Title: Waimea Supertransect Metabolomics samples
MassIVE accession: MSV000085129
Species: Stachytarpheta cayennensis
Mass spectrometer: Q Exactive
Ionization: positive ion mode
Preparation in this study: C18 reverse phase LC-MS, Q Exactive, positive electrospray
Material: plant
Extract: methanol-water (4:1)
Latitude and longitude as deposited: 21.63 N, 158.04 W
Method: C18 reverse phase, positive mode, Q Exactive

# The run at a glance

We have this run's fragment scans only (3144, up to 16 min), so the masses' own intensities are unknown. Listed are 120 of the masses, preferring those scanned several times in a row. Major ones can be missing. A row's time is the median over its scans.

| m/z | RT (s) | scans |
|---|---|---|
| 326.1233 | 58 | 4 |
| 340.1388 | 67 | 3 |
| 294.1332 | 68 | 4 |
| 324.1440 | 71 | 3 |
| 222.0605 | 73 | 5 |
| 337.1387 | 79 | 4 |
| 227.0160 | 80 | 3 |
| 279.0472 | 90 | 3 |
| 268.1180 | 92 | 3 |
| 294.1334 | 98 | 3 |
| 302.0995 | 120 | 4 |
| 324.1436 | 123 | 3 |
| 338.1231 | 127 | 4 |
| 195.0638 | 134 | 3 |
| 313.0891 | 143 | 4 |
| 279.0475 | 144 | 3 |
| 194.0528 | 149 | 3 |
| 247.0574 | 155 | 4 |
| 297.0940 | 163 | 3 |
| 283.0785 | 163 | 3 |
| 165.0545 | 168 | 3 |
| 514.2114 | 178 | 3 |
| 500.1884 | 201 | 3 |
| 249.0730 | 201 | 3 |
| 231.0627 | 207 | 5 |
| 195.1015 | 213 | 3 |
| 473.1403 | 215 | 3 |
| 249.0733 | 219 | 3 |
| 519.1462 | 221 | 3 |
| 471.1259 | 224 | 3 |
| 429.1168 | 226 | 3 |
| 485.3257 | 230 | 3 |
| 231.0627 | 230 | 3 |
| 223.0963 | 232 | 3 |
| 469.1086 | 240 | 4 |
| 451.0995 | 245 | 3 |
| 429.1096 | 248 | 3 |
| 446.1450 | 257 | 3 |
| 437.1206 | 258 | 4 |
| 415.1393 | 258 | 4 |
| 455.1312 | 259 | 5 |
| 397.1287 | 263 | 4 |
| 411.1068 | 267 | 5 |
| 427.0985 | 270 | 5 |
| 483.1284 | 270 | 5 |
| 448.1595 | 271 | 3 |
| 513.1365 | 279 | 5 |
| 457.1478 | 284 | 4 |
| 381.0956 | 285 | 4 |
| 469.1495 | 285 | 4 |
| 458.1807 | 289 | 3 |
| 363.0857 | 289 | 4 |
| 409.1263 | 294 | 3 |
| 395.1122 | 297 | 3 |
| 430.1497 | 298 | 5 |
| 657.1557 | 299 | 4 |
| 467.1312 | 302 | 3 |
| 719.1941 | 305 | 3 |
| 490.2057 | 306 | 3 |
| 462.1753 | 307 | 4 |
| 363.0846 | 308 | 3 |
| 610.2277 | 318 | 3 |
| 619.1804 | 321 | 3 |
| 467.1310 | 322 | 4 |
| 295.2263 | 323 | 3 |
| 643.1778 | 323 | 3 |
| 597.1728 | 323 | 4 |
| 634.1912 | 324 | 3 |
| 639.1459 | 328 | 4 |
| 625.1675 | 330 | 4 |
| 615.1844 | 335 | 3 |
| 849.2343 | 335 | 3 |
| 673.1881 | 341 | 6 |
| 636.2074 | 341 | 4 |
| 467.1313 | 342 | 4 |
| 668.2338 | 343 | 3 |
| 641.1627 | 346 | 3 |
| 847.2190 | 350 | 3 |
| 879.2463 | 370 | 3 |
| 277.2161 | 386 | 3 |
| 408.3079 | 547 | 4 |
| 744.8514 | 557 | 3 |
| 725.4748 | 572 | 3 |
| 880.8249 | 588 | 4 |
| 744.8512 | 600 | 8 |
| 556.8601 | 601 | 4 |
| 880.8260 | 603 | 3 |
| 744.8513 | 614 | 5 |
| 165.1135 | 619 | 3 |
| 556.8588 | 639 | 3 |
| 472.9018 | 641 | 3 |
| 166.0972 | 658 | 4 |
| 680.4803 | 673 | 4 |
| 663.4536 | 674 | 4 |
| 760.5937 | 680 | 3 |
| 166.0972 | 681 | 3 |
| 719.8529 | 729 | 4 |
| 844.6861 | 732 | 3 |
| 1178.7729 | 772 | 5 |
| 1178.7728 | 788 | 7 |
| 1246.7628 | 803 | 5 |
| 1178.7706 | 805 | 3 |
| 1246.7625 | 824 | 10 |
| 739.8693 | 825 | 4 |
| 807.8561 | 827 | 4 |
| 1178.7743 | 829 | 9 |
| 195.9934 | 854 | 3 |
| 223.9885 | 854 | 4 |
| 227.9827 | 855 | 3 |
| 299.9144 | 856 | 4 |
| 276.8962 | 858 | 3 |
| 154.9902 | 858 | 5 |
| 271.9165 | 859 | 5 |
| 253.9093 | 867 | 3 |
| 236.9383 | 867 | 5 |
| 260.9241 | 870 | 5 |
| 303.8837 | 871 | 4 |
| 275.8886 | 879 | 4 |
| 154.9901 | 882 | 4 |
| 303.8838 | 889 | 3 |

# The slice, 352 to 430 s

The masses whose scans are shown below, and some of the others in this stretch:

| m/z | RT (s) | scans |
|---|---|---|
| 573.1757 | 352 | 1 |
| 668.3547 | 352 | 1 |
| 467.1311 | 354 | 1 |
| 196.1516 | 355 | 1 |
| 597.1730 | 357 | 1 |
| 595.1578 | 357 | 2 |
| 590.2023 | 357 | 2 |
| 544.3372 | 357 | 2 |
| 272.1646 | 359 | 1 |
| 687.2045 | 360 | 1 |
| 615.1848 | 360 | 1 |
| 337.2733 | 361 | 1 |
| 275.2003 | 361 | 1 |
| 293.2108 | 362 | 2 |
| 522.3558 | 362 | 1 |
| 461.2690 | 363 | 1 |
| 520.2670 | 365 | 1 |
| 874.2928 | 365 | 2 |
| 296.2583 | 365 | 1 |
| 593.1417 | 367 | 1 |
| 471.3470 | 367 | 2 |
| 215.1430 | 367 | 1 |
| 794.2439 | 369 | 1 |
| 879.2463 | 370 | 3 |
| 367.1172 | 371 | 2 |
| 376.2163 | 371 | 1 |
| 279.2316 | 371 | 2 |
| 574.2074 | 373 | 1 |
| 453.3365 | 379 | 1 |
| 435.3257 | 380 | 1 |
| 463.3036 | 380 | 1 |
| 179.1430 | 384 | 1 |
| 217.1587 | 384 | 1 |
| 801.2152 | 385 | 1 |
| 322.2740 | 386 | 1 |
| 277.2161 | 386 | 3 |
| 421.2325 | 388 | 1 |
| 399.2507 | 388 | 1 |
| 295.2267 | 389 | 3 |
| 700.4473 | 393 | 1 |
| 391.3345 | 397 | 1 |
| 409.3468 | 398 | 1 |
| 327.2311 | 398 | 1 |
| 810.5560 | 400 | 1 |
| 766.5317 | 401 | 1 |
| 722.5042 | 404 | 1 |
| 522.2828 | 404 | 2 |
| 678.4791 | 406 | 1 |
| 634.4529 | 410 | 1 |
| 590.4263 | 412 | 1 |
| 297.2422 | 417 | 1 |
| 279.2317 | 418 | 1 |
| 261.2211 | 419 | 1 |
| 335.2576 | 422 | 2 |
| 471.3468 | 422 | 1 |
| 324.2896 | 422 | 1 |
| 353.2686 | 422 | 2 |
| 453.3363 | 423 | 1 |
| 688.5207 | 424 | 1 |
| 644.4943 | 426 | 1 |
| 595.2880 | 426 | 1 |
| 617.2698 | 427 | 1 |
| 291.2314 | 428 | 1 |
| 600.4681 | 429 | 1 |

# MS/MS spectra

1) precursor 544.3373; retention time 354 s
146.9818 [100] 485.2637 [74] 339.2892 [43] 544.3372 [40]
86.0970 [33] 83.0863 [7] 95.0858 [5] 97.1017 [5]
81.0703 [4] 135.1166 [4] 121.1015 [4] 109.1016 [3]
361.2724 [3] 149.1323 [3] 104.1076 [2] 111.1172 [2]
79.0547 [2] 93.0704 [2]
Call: Ion C26H52NNaO7P+, likely [M+Na]+ of C26H52NO7P; structure open. (p = 0.97). Class: Glycerophospholipids.
Peak formulas, by exact mass: 81.0703 C6H9+ | 83.0863 C6H11+ | 86.0970 C5H12N+ | 95.0858 C7H11+ | 97.1017 C7H13+ | 146.9818 C2H5NaO4P+ | 339.2892 C21H39O3+ | 485.2637 C23H43NaO7P+ (C3H9N lost) | 544.3372 C26H52NNaO7P+ precursor

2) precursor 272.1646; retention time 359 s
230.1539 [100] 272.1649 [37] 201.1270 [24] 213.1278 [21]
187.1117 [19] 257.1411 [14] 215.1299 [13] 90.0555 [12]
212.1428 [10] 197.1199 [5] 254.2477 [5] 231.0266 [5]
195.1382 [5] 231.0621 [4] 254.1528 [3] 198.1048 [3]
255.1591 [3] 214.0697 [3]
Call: Ion formula C17H22NO2+; adduct and structure open. (p = 0.99).
Peak formulas, by exact mass: 90.0555 C3H8NO2+ | 187.1117 C13H15O+ (C4H7NO lost) | 195.1382 C12H19O2+ (C5H3N lost) | 201.1270 C14H17O+ (C3H5NO lost) | 213.1278 C15H17O+ (C2H5NO lost) | 215.1299 C14H17NO+• | 230.1539 C15H20NO+ (C2H2O lost) | 257.1411 C16H19NO2+• | 272.1649 C17H22NO2+ precursor

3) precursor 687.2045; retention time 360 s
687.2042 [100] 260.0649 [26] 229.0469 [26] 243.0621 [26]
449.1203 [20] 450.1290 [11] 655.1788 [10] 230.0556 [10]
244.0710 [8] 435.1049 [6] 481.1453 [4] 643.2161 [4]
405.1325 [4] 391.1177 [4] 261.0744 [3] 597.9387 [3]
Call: Neutral losses: CH4O to 655.1788, CO2 to 643.2161.

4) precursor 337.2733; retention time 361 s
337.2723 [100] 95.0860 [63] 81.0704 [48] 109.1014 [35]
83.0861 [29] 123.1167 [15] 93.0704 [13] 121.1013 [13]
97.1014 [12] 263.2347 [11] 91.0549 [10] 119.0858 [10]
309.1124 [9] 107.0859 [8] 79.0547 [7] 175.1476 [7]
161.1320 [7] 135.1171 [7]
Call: Formula candidates: C21H37O3+ 0.84. Under C21H37O3+: peaks explained: 175.1476 C13H19+, 161.1320 C12H17+, 135.1171 C10H15+, 123.1167 C9H15+, 121.1013 C9H13+, 119.0858 C9H11+, 109.1014 C8H13+, 107.0859 C8H11+, 97.1014 C7H13+, 95.0860 C7H11+, 93.0704 C7H9+, 91.0549 C7H7+, 83.0861 C6H11+, 81.0704 C6H9+, 79.0547 C6H7+.

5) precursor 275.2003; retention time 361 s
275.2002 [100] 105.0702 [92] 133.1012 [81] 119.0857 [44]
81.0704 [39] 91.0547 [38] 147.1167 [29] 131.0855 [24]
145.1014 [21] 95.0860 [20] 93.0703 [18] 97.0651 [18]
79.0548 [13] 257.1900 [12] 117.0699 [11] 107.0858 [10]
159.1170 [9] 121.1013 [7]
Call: Ion formula C18H27O2+; adduct and structure open. (p = 1.00). Class: Fatty Acyls.
Peak formulas, by exact mass: 79.0548 C6H7+ | 81.0704 C6H9+ | 91.0547 C7H7+ | 93.0703 C7H9+ | 95.0860 C7H11+ | 97.0651 C6H9O+ | 105.0702 C8H9+ | 107.0858 C8H11+ | 117.0699 C9H9+ | 119.0857 C9H11+ | 121.1013 C9H13+ | 131.0855 C10H11+ | 133.1012 C10H13+ | 145.1014 C11H13+ | 147.1167 C11H15+ | 159.1170 C12H15+ | 257.1900 C18H25O+ (H2O lost) | 275.2002 C18H27O2+ precursor

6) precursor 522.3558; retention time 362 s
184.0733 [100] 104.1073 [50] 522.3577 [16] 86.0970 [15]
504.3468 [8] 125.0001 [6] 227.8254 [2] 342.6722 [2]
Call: Appears at about the same time as scan 1, and the two masses fit one molecule, C26H52NO7P, as [M+Na]+ there and [M+H]+ here. Lipid: LPC 18:1 (C26H52NO7P, [M+H]+).
Peak formulas, by exact mass: 86.0970 C5H12N+ | 104.1073 C5H14NO+ | 125.0001 C2H6O4P+ | 184.0733 C5H15NO4P+ | 504.3468 C26H51NO6P+ (H2O lost) | 522.3577 C26H53NO7P+ precursor

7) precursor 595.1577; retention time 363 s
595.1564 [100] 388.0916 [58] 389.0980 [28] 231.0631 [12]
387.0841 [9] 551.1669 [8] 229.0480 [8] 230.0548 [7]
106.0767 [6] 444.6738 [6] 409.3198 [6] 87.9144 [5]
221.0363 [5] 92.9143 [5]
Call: Ion C32H28NaO10+, likely [M+Na]+ of C32H28O10; structure open. (p = 0.71).
Peak formulas, by exact mass: 229.0480 C11H10NaO4+ | 230.0548 C11H11NaO4+• | 231.0631 C11H12NaO4+ | 387.0841 C21H16NaO6+ | 388.0916 C21H17NaO6+• | 551.1669 C31H28NaO8+ (CO2 lost) | 595.1564 C32H28NaO10+ precursor

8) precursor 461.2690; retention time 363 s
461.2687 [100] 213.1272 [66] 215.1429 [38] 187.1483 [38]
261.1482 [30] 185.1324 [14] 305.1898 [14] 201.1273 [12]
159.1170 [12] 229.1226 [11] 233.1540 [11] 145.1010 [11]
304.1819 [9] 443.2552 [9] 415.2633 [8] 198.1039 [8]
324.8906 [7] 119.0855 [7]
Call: Ion formula probably C30H37O4+. (p = 0.86).
Peak formulas, by exact mass: 119.0855 C9H11+ | 145.1010 C11H13+ | 159.1170 C12H15+ | 185.1324 C14H17+ | 187.1483 C14H19+ | 198.1039 C14H14O+• | 201.1273 C14H17O+ | 213.1272 C15H17O+ | 215.1429 C15H19O+ | 229.1226 C15H17O2+ | 233.1540 C15H21O2+ | 261.1482 C16H21O3+ | 304.1819 C22H24O+• | 305.1898 C22H25O+ | 415.2633 C29H35O2+ (CH2O2 lost) | 461.2687 C30H37O4+ precursor

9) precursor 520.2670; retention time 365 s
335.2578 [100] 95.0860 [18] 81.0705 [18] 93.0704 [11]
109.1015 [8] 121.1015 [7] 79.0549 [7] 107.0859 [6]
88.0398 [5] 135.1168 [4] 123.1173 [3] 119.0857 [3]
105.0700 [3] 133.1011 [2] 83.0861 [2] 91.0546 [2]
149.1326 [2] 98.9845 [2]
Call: Ion formula C24H43NO9P+; adduct and structure open. (p = 0.99). Class: Glycerophospholipids.
Peak formulas, by exact mass: 79.0549 C6H7+ | 81.0705 C6H9+ | 88.0398 C3H6NO2+ | 93.0704 C7H9+ | 95.0860 C7H11+ | 107.0859 C8H11+ | 109.1015 C8H13+ | 121.1015 C9H13+ | 135.1168 C10H15+ | 335.2578 C21H35O3+

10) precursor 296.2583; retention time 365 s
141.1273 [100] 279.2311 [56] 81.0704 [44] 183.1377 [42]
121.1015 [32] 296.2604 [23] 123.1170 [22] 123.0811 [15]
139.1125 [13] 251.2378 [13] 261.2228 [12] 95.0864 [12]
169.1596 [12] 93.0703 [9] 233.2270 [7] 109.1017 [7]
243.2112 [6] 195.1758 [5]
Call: Ion formula C18H34NO2+; adduct and structure open. (p = 1.00).
Peak formulas, by exact mass: 81.0704 C6H9+ | 93.0703 C7H9+ | 95.0864 C7H11+ | 109.1017 C8H13+ | 121.1015 C9H13+ | 123.0811 C8H11O+ | 123.1170 C9H15+ | 139.1125 C9H15O+ | 141.1273 C9H17O+ | 169.1596 C11H21O+ | 183.1377 C11H19O2+ | 233.2270 C17H29+ (CH5NO2 lost) | 243.2112 C18H27+ (2 H2O + NH3 lost) | 251.2378 C17H31O+ (CH3NO lost) | 261.2228 C18H29O+ (H2O + NH3 lost) | 296.2604 C18H34NO2+ precursor

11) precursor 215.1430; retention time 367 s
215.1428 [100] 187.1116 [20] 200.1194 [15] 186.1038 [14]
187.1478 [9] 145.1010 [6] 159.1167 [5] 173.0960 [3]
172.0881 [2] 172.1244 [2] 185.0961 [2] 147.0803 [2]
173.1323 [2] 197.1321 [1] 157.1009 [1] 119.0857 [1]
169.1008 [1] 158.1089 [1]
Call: Ion formula C15H19O+; adduct and structure open. (p = 1.00).
Peak formulas, by exact mass: 119.0857 C9H11+ (C6H8O lost) | 145.1010 C11H13+ (C4H6O lost) | 147.0803 C10H11O+ (C5H8 lost) | 157.1009 C12H13+ (C3H6O lost) | 159.1167 C12H15+ (C3H4O lost) | 169.1008 C13H13+ (C2H6O lost) | 172.0881 C12H12O+• | 172.1244 C13H16+• | 173.0960 C12H13O+ (C3H6 lost) | 173.1323 C13H17+ (C2H2O lost) | 185.0961 C13H13O+ (C2H6 lost) | 186.1038 C13H14O+• | 187.1116 C13H15O+ (C2H4 lost) | 187.1478 C14H19+ (CO lost) | 197.1321 C15H17+ (H2O lost) | 200.1194 C14H16O+• | 215.1428 C15H19O+ precursor

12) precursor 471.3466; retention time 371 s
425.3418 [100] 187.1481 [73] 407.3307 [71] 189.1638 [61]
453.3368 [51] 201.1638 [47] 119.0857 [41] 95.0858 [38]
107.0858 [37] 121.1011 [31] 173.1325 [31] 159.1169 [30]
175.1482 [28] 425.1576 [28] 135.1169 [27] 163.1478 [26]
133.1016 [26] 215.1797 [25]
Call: Ion formula C30H47O4+; adduct and structure open. (p = 1.00). Class: Prenol lipids.
Peak formulas, by exact mass: 95.0858 C7H11+ | 107.0858 C8H11+ | 119.0857 C9H11+ | 121.1011 C9H13+ | 133.1016 C10H13+ | 135.1169 C10H15+ | 159.1169 C12H15+ | 163.1478 C12H19+ | 173.1325 C13H17+ | 175.1482 C13H19+ | 187.1481 C14H19+ | 189.1638 C14H21+ | 201.1638 C15H21+ | 215.1797 C16H23+ | 407.3307 C29H43O+ (CH2O2 + H2O lost) | 425.3418 C29H45O2+ (CH2O2 lost) | 453.3368 C30H45O3+ (H2O lost)

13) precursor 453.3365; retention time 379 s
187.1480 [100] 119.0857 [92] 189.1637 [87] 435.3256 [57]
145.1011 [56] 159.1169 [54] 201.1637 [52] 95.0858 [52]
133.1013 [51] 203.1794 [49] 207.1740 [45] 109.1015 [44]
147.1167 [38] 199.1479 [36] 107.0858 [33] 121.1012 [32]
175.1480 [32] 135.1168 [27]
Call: Ion formula C30H45O3+; adduct and structure open. (p = 1.00). Class: Prenol lipids.
Peak formulas, by exact mass: 95.0858 C7H11+ | 107.0858 C8H11+ | 109.1015 C8H13+ | 119.0857 C9H11+ | 121.1012 C9H13+ | 133.1013 C10H13+ | 135.1168 C10H15+ | 145.1011 C11H13+ | 147.1167 C11H15+ | 159.1169 C12H15+ | 175.1480 C13H19+ | 187.1480 C14H19+ | 189.1637 C14H21+ | 199.1479 C15H19+ | 201.1637 C15H21+ | 203.1794 C15H23+ | 207.1740 C14H23O+ | 435.3256 C30H43O2+ (H2O lost)

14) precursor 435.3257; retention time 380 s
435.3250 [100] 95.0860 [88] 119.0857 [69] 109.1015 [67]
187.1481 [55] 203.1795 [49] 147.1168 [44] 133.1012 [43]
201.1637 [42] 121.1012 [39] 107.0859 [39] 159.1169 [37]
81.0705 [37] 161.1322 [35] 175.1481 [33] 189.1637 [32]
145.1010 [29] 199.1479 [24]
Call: Ion formula C30H43O2+; adduct and structure open. (p = 1.00).
Peak formulas, by exact mass: 81.0705 C6H9+ | 95.0860 C7H11+ | 107.0859 C8H11+ | 109.1015 C8H13+ | 119.0857 C9H11+ | 121.1012 C9H13+ | 133.1012 C10H13+ | 145.1010 C11H13+ | 147.1168 C11H15+ | 159.1169 C12H15+ | 161.1322 C12H17+ | 175.1481 C13H19+ | 187.1481 C14H19+ | 189.1637 C14H21+ | 199.1479 C15H19+ | 201.1637 C15H21+ | 203.1795 C15H23+ | 435.3250 C30H43O2+ precursor

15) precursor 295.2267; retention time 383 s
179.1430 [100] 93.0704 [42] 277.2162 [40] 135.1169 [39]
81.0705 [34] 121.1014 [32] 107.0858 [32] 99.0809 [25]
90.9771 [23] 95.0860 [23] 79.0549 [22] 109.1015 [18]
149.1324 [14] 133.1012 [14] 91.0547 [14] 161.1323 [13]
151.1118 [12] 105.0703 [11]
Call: FA 18:3;O, C18H30O3, [M+H]+ (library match). The places of the oxygens and of any double bond are not determined. Compound class: fatty acid.
Peak formulas, by exact mass: 79.0549 C6H7+ | 81.0705 C6H9+ | 91.0547 C7H7+ | 93.0704 C7H9+ | 95.0860 C7H11+ | 99.0809 C6H11O+ | 105.0703 C8H9+ | 107.0858 C8H11+ | 109.1015 C8H13+ | 121.1014 C9H13+ | 133.1012 C10H13+ | 135.1169 C10H15+ | 149.1324 C11H17+ | 151.1118 C10H15O+ | 161.1323 C12H17+ | 179.1430 C12H19O+ | 277.2162 C18H29O2+ (H2O lost)

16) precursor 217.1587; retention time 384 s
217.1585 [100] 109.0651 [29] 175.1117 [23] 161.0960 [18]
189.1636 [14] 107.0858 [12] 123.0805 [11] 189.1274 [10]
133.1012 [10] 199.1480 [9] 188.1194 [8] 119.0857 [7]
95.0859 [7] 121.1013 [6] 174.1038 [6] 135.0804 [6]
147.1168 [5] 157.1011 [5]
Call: Ion formula C15H21O+; adduct and structure open. (p = 1.00).
Peak formulas, by exact mass: 95.0859 C7H11+ | 107.0858 C8H11+ | 109.0651 C7H9O+ | 119.0857 C9H11+ (C6H10O lost) | 121.1013 C9H13+ (C6H8O lost) | 123.0805 C8H11O+ (C7H10 lost) | 133.1012 C10H13+ (C5H8O lost) | 135.0804 C9H11O+ (C6H10 lost) | 147.1168 C11H15+ (C4H6O lost) | 157.1011 C12H13+ (C3H8O lost) | 161.0960 C11H13O+ (C4H8 lost) | 174.1038 C12H14O+• | 175.1117 C12H15O+ (C3H6 lost) | 188.1194 C13H16O+• | 189.1274 C13H17O+ (C2H4 lost) | 189.1636 C14H21+ (CO lost) | 199.1480 C15H19+ (H2O lost) | 217.1585 C15H21O+ precursor

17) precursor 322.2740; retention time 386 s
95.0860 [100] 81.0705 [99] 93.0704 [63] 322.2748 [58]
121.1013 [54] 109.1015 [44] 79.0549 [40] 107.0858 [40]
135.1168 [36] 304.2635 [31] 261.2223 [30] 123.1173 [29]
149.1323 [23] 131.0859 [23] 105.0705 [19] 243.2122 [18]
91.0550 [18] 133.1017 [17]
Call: Tentatively the lipid NAE 18:3 (C20H35NO2, [M+H]+). (p = 0.58).
Peak formulas, by exact mass: 79.0549 C6H7+ | 81.0705 C6H9+ | 91.0550 C7H7+ | 93.0704 C7H9+ | 95.0860 C7H11+ | 105.0705 C8H9+ | 107.0858 C8H11+ | 109.1015 C8H13+ | 121.1013 C9H13+ | 123.1173 C9H15+ | 131.0859 C10H11+ | 133.1017 C10H13+ | 135.1168 C10H15+ | 149.1323 C11H17+ | 243.2122 C18H27+ | 261.2223 C18H29O+ (C2H7NO lost) | 304.2635 C20H34NO+ (H2O lost) | 322.2748 C20H36NO2+ precursor

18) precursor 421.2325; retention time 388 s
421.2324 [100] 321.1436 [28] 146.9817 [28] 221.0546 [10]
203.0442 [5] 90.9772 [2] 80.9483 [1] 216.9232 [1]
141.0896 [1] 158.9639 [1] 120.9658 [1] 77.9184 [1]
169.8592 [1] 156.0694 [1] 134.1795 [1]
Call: Ion C18H39NaO7P+, likely [M+Na]+ of C18H39O7P; structure open. (p = 1.00). Class: Organic phosphoric acids and derivatives.
Peak formulas, by exact mass: 141.0896 C6H14NaO2+ | 146.9817 C2H5NaO4P+ | 203.0442 C6H13NaO4P+ | 221.0546 C6H15NaO5P+ | 321.1436 C12H27NaO6P+ | 421.2324 C18H39NaO7P+ precursor
Candidates for C18H39O7P [M+Na]+, with the chance of each: Tri(butoxyethyl)phosphate, CCCCOCCOP(=O)(OCCOCCCC)OCCOCCCC: 17% | other: 83%

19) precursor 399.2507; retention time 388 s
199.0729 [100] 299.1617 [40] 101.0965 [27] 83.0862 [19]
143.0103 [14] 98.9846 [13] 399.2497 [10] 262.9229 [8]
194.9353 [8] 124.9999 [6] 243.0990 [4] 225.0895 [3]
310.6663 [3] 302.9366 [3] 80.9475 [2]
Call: Elutes with scan 18, and the two masses fit one molecule, C18H39O7P, as [M+Na]+ there and [M+H]+ here. Tri(butoxyethyl)phosphate, C18H39O7P, [M+H]+, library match (level 2). SMILES CCCCOCCOP(=O)(OCCOCCCC)OCCOCCCC. (Organic phosphoric acids and derivatives).
Peak formulas, by exact mass: 83.0862 C6H11+ | 98.9846 H4O4P+ | 101.0965 C6H13O+ (piece *CCOCCCC) | 124.9999 C2H6O4P+ | 143.0103 C2H8O5P+ | 199.0729 C6H16O5P+ | 225.0895 C8H18O5P+ | 243.0990 C8H20O6P+ | 299.1617 C12H28O6P+ (piece *OP(=O)(OCCOCCCC)OCCOCCCC) | 399.2497 C18H40O7P+ precursor

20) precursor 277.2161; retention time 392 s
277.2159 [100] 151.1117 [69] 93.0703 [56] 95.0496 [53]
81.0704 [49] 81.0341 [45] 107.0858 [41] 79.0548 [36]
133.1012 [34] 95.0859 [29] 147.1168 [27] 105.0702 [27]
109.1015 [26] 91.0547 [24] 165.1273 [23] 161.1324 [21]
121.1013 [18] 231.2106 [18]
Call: Appears at about the same time as scan 15, and the two masses fit one molecule, C18H30O3, as [M+H]+ there and [M+H-H2O]+ here. The ion is then C18H29O2+.
Peak formulas, by exact mass: 79.0548 C6H7+ | 81.0341 C5H5O+ | 81.0704 C6H9+ | 91.0547 C7H7+ | 93.0703 C7H9+ | 95.0496 C6H7O+ | 95.0859 C7H11+ | 105.0702 C8H9+ | 107.0858 C8H11+ | 109.1015 C8H13+ | 121.1013 C9H13+ | 133.1012 C10H13+ | 147.1168 C11H15+ | 151.1117 C10H15O+ | 161.1324 C12H17+ | 165.1273 C11H17O+ | 231.2106 C17H27+ (CH2O2 lost) | 277.2159 C18H29O2+ precursor

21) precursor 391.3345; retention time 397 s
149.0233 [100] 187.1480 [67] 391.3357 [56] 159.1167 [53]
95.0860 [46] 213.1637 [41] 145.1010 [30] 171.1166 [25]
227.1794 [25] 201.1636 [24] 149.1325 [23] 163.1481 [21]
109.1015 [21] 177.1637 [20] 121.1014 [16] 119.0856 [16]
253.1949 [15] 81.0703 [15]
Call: By mass alone: 171.1166 C13H15+, 163.1481 C12H19+, 159.1167 C12H15+, 149.1325 C11H17+, 145.1010 C11H13+, 121.1014 C9H13+, 119.0856 C9H11+, 109.1015 C8H13+, 95.0860 C7H11+, 81.0703 C6H9+.

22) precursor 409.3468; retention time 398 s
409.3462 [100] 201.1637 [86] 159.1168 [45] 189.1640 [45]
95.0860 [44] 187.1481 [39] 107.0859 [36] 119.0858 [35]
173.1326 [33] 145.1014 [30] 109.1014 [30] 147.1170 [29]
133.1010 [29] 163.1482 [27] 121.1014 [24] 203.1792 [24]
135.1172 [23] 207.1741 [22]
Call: Ion formula C29H45O+; adduct and structure open. (p = 1.00).
Peak formulas, by exact mass: 95.0860 C7H11+ | 107.0859 C8H11+ | 109.1014 C8H13+ | 119.0858 C9H11+ | 121.1014 C9H13+ | 133.1010 C10H13+ | 135.1172 C10H15+ | 145.1014 C11H13+ | 147.1170 C11H15+ | 159.1168 C12H15+ | 163.1482 C12H19+ | 173.1326 C13H17+ | 187.1481 C14H19+ | 189.1640 C14H21+ | 201.1637 C15H21+ | 203.1792 C15H23+ | 207.1741 C14H23O+ | 409.3462 C29H45O+ precursor

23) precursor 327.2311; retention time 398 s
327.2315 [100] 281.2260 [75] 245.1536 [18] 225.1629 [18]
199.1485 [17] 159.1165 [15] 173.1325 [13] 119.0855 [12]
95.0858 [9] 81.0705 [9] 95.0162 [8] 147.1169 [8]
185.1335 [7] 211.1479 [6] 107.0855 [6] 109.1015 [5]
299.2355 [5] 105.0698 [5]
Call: Ion formula C22H31O2+; adduct and structure open. (p = 0.99).
Peak formulas, by exact mass: 81.0705 C6H9+ | 95.0858 C7H11+ | 105.0698 C8H9+ | 107.0855 C8H11+ | 109.1015 C8H13+ | 119.0855 C9H11+ | 147.1169 C11H15+ | 159.1165 C12H15+ | 173.1325 C13H17+ | 185.1335 C14H17+ | 199.1485 C15H19+ | 211.1479 C16H19+ | 245.1536 C16H21O2+ (C6H10 lost) | 281.2260 C21H29+ (CH2O2 lost) | 327.2315 C22H31O2+ precursor

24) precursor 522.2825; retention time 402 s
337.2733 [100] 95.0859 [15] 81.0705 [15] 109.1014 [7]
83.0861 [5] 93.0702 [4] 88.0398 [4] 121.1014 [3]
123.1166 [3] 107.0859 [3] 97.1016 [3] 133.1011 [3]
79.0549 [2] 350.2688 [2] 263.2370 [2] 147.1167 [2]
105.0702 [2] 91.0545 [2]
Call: Ion formula C24H45NO9P+; adduct and structure open. (p = 0.99). Class: Glycerophospholipids.
Peak formulas, by exact mass: 81.0705 C6H9+ | 83.0861 C6H11+ | 93.0702 C7H9+ | 95.0859 C7H11+ | 109.1014 C8H13+ | 337.2733 C21H37O3+

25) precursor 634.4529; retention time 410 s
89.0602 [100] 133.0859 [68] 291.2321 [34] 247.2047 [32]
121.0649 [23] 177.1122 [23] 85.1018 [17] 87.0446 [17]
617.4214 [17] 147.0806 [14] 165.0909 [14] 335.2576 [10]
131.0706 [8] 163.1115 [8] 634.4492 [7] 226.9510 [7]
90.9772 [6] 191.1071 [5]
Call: Putatively Nonoxynol-9 (C33H60O10, [M+NH4]+): CCCCCCCCCc1ccc(OCCOCCOCCOCCOCCOCCOCCOCCOCCO)cc1. Class: Benzenoids > Phenol ethers.
Peak formulas, by exact mass: 85.1018 C6H13+ (piece *CCCCCC) | 87.0446 C4H7O2+ | 89.0602 C4H9O2+ (piece *CCOCCO) | 121.0649 C8H9O+ | 131.0706 C6H11O3+ | 133.0859 C6H13O3+ (piece *CCOCCOCCO) | 147.0806 C10H11O+ | 163.1115 C11H15O+ | 165.0909 C10H13O2+ | 177.1122 C8H17O4+ (piece *CCOCCOCCOCCO) | 191.1071 C12H15O2+ | 291.2321 C19H31O2+ (piece *CCOCCOc1ccc(CCCCCCCCC)cc1) | 335.2576 C21H35O3+ (piece *CCOCCOCCOc1ccc(CCCCCCCCC)cc1) | 634.4492 C33H64NO10+ precursor

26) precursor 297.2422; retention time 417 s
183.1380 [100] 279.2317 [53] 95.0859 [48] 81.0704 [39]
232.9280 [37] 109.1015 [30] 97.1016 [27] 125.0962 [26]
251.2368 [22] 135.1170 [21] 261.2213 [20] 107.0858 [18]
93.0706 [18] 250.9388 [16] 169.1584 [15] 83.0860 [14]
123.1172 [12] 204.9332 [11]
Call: Ion formula C18H33O3+; adduct and structure open. (p = 1.00).
Peak formulas, by exact mass: 81.0704 C6H9+ | 83.0860 C6H11+ | 93.0706 C7H9+ | 95.0859 C7H11+ | 97.1016 C7H13+ | 107.0858 C8H11+ | 109.1015 C8H13+ | 123.1172 C9H15+ | 125.0962 C8H13O+ | 135.1170 C10H15+ | 169.1584 C11H21O+ | 183.1380 C11H19O2+ | 251.2368 C17H31O+ (CH2O2 lost) | 261.2213 C18H29O+ (2 H2O lost) | 279.2317 C18H31O2+ (H2O lost)

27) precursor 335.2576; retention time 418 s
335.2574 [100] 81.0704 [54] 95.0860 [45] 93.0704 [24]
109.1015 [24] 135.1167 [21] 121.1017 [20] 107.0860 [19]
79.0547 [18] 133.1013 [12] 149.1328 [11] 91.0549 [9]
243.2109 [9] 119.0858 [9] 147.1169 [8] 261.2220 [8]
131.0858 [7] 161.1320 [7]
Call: Ion formula C21H35O3+; adduct and structure open. (p = 1.00).
Peak formulas, by exact mass: 79.0547 C6H7+ | 81.0704 C6H9+ | 91.0549 C7H7+ | 93.0704 C7H9+ | 95.0860 C7H11+ | 107.0860 C8H11+ | 109.1015 C8H13+ | 119.0858 C9H11+ | 121.1017 C9H13+ | 131.0858 C10H11+ | 133.1013 C10H13+ | 135.1167 C10H15+ | 147.1169 C11H15+ | 149.1328 C11H17+ | 161.1320 C12H17+ | 243.2109 C18H27+ (C3H8O3 lost) | 261.2220 C18H29O+ (C3H6O2 lost) | 335.2574 C21H35O3+ precursor

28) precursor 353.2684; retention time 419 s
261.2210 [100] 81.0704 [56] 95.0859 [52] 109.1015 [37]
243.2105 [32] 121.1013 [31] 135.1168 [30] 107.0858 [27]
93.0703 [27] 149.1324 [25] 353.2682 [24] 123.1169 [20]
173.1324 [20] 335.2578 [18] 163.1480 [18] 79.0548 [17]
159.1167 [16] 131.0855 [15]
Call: [M+H]+ of MG 18:3, C21H36O4. (p = 0.93).
Peak formulas, by exact mass: 79.0548 C6H7+ | 81.0704 C6H9+ | 93.0703 C7H9+ | 95.0859 C7H11+ | 107.0858 C8H11+ | 109.1015 C8H13+ | 121.1013 C9H13+ | 123.1169 C9H15+ | 131.0855 C10H11+ | 135.1168 C10H15+ | 149.1324 C11H17+ | 159.1167 C12H15+ | 163.1480 C12H19+ | 173.1324 C13H17+ | 243.2105 C18H27+ | 261.2210 C18H29O+ (C3H8O3 lost) | 335.2578 C21H35O3+ (H2O lost) | 353.2682 C21H37O4+ precursor

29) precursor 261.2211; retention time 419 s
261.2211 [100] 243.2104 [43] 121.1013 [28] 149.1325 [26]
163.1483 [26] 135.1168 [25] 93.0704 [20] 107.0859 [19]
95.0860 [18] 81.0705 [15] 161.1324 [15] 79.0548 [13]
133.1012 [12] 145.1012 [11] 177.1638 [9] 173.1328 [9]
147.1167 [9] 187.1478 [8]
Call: Ion formula C18H29O+; adduct and structure open. (p = 1.00). Class: Fatty Acyls.
Peak formulas, by exact mass: 79.0548 C6H7+ | 81.0705 C6H9+ | 93.0704 C7H9+ | 95.0860 C7H11+ | 107.0859 C8H11+ | 121.1013 C9H13+ | 133.1012 C10H13+ | 135.1168 C10H15+ | 145.1012 C11H13+ | 147.1167 C11H15+ | 149.1325 C11H17+ | 161.1324 C12H17+ | 163.1483 C12H19+ (C6H10O lost) | 173.1328 C13H17+ (C5H12O lost) | 177.1638 C13H21+ (C5H8O lost) | 187.1478 C14H19+ (C4H10O lost) | 243.2104 C18H27+ (H2O lost) | 261.2211 C18H29O+ precursor

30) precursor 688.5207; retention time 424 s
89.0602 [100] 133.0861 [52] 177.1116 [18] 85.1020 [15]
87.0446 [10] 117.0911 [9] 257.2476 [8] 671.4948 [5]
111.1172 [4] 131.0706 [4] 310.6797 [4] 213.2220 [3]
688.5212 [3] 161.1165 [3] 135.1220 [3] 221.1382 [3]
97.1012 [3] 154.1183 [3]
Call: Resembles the [M+NH4]+ spectrum of Polidocanol (CCCCCCCCCCCCOCCOCCOCCOCCOCCOCCOCCOCCOCCO, m/z 600.4681); the precursor differs by +C4H8O2. That gives C34H70O12 ([M+NH4]+). The link is tentative.
Peak formulas, by exact mass: 85.1020 C6H13+ | 87.0446 C4H7O2+ | 89.0602 C4H9O2+ | 97.1012 C7H13+ | 111.1172 C8H15+ | 117.0911 C6H13O2+ | 131.0706 C6H11O3+ | 133.0861 C6H13O3+ | 177.1116 C8H17O4+ | 213.2220 C14H29O+ | 221.1382 C10H21O5+ | 257.2476 C16H33O2+ | 671.4948 C34H71O12+ (NH3 lost) | 688.5212 C34H74NO12+ precursor

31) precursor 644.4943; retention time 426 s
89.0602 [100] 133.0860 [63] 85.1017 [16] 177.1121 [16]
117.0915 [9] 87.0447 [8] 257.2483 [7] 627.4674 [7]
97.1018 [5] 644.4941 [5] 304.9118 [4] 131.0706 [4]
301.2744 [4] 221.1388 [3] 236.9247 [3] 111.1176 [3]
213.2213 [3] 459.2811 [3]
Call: Level 3: related to the [M+NH4]+ ion of Polidocanol, CCCCCCCCCCCCOCCOCCOCCOCCOCCOCCOCCOCCOCCO, with +C2H4O (+44.0262 Da). Likely C32H66O11, observed as [M+NH4]+. The link is tentative.
Peak formulas, by exact mass: 85.1017 C6H13+ | 87.0447 C4H7O2+ | 89.0602 C4H9O2+ | 97.1018 C7H13+ | 111.1176 C8H15+ | 117.0915 C6H13O2+ | 131.0706 C6H11O3+ | 133.0860 C6H13O3+ | 177.1121 C8H17O4+ | 213.2213 C14H29O+ | 221.1388 C10H21O5+ | 257.2483 C16H33O2+ | 301.2744 C18H37O3+ | 459.2811 C20H43O11+ | 627.4674 C32H67O11+ (NH3 lost) | 644.4941 C32H70NO11+ precursor

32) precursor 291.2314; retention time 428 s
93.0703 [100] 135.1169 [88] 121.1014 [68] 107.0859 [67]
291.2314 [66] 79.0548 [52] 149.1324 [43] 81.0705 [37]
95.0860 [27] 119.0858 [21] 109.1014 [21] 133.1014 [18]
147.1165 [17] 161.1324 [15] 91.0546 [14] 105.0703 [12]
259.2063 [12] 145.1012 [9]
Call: Ion formula C19H31O2+; adduct and structure open. (p = 1.00). Class: Fatty Acyls.
Peak formulas, by exact mass: 79.0548 C6H7+ | 81.0705 C6H9+ | 91.0546 C7H7+ | 93.0703 C7H9+ | 95.0860 C7H11+ | 105.0703 C8H9+ | 107.0859 C8H11+ | 109.1014 C8H13+ | 119.0858 C9H11+ | 121.1014 C9H13+ | 133.1014 C10H13+ | 135.1169 C10H15+ | 145.1012 C11H13+ | 147.1165 C11H15+ | 149.1324 C11H17+ | 161.1324 C12H17+ | 259.2063 C18H27O+ (CH4O lost) | 291.2314 C19H31O2+ precursor

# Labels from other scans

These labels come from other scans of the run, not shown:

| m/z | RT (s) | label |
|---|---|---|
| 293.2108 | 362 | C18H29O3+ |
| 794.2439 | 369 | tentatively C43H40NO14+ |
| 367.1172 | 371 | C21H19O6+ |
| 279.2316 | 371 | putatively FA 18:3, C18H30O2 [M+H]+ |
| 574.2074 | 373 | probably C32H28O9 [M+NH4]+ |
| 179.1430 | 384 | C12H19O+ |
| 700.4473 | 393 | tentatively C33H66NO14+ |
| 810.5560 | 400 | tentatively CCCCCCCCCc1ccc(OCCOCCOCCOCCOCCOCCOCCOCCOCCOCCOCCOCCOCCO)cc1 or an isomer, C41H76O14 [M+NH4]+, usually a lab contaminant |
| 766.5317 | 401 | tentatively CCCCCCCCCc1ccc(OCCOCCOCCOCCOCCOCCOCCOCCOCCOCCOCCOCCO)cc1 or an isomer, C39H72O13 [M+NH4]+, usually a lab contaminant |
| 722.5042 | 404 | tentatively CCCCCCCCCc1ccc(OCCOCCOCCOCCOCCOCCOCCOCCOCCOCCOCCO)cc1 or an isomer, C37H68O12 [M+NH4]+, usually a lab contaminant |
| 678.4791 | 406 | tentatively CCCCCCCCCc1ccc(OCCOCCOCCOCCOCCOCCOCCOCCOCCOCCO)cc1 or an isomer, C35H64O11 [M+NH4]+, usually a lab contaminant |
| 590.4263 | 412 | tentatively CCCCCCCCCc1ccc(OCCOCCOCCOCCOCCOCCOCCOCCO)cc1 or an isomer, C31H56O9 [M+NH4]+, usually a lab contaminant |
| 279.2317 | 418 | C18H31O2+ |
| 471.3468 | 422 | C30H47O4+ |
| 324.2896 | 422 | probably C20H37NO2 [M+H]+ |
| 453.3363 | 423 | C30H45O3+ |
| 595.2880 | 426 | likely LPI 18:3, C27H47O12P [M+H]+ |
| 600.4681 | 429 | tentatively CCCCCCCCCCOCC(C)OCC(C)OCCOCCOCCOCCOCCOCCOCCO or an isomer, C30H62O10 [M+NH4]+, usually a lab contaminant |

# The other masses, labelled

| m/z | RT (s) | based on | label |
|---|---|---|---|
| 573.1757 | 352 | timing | probably [M+H]+ of the molecule that gives 595.1578 (C32H28O10) |
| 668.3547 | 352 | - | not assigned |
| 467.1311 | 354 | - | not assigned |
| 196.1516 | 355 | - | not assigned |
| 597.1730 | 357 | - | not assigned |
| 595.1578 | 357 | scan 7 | probably C32H28O10 [M+Na]+ |
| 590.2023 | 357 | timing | probably [M+NH4]+ of the molecule that gives 595.1578 (C32H28O10) |
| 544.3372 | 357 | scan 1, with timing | probably [M+Na]+ of the molecule that gives 522.3558 (LPC 18:1) |
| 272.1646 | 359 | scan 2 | C17H22NO2+ |
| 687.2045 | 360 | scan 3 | not assigned |
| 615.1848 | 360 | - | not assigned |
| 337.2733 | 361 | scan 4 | not assigned |
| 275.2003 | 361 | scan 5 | C18H27O2+ |
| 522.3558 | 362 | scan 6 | LPC 18:1, C26H52NO7P [M+H]+ |
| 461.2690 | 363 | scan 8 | tentatively C30H37O4+ |
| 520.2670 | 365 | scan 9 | C24H43NO9P+ |
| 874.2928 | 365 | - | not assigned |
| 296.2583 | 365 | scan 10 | C18H34NO2+ |
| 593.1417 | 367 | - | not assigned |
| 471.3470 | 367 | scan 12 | C30H47O4+ |
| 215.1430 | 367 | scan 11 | C15H19O+ |
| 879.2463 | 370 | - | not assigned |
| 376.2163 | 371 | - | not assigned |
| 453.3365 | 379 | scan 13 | C30H45O3+ |
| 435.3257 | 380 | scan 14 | C30H43O2+ |
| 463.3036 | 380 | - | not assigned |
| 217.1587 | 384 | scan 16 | C15H21O+ |
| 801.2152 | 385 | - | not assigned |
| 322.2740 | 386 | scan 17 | tentatively NAE 18:3, C20H35NO2 [M+H]+ |
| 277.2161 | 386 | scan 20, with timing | probably [M+H-H2O]+ of the molecule that gives 295.2267 (putatively FA 18:3;O) |
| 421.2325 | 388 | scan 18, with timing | probably [M+Na]+ of the molecule that gives 399.2507 (putatively Tri(butoxyethyl)phosphate), usually a lab contaminant |
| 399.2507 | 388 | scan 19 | putatively Tri(butoxyethyl)phosphate, C18H39O7P [M+H]+, usually a lab contaminant |
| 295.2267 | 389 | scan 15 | putatively FA 18:3;O, C18H30O3 [M+H]+ |
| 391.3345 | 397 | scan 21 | not assigned |
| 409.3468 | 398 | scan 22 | C29H45O+ |
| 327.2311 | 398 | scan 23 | C22H31O2+ |
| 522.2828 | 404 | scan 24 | C24H45NO9P+ |
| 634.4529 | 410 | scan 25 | putatively Nonoxynol-9, C33H60O10 [M+NH4]+, usually a lab contaminant |
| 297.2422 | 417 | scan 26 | C18H33O3+ |
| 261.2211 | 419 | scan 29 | C18H29O+ |
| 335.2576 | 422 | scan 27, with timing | probably [M+H-H2O]+ of the molecule that gives 353.2686 (MG 18:3) |
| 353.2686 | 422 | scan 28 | MG 18:3, C21H36O4 [M+H]+ |
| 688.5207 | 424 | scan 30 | probably C34H70O12 [M+NH4]+, in a PEG-type series, so probably a contaminant |
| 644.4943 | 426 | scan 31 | probably C32H66O11 [M+NH4]+, in a PEG-type series, so probably a contaminant |
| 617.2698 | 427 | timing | probably [M+Na]+ of the molecule that gives 595.2880 (likely LPI 18:3) |
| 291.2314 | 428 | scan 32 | C19H31O2+ |

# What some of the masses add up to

- At 357 s, 3 masses probably come from one molecule, C32H28O10: 595.1578 [M+Na]+, 573.1757 [M+H]+ and 590.2023 [M+NH4]+.
- At 362 s, 2 masses probably come from one molecule, LPC 18:1 (C26H52NO7P): 522.3558 [M+H]+ and 544.3372 [M+Na]+.
- At 388 s, 2 masses probably come from one molecule, putatively Tri(butoxyethyl)phosphate (C18H39O7P), usually a lab contaminant: 399.2507 [M+H]+ and 421.2325 [M+Na]+.
- At 389 s, 2 masses probably come from one molecule, putatively FA 18:3;O (C18H30O3): 295.2267 [M+H]+ and 277.2161 [M+H-H2O]+.
- At 422 s, 2 masses probably come from one molecule, MG 18:3 (C21H36O4): 353.2686 [M+H]+ and 335.2576 [M+H-H2O]+.
- At 426 s, 2 masses probably come from one molecule, likely LPI 18:3 (C27H47O12P): 595.2880 [M+H]+ and 617.2698 [M+Na]+.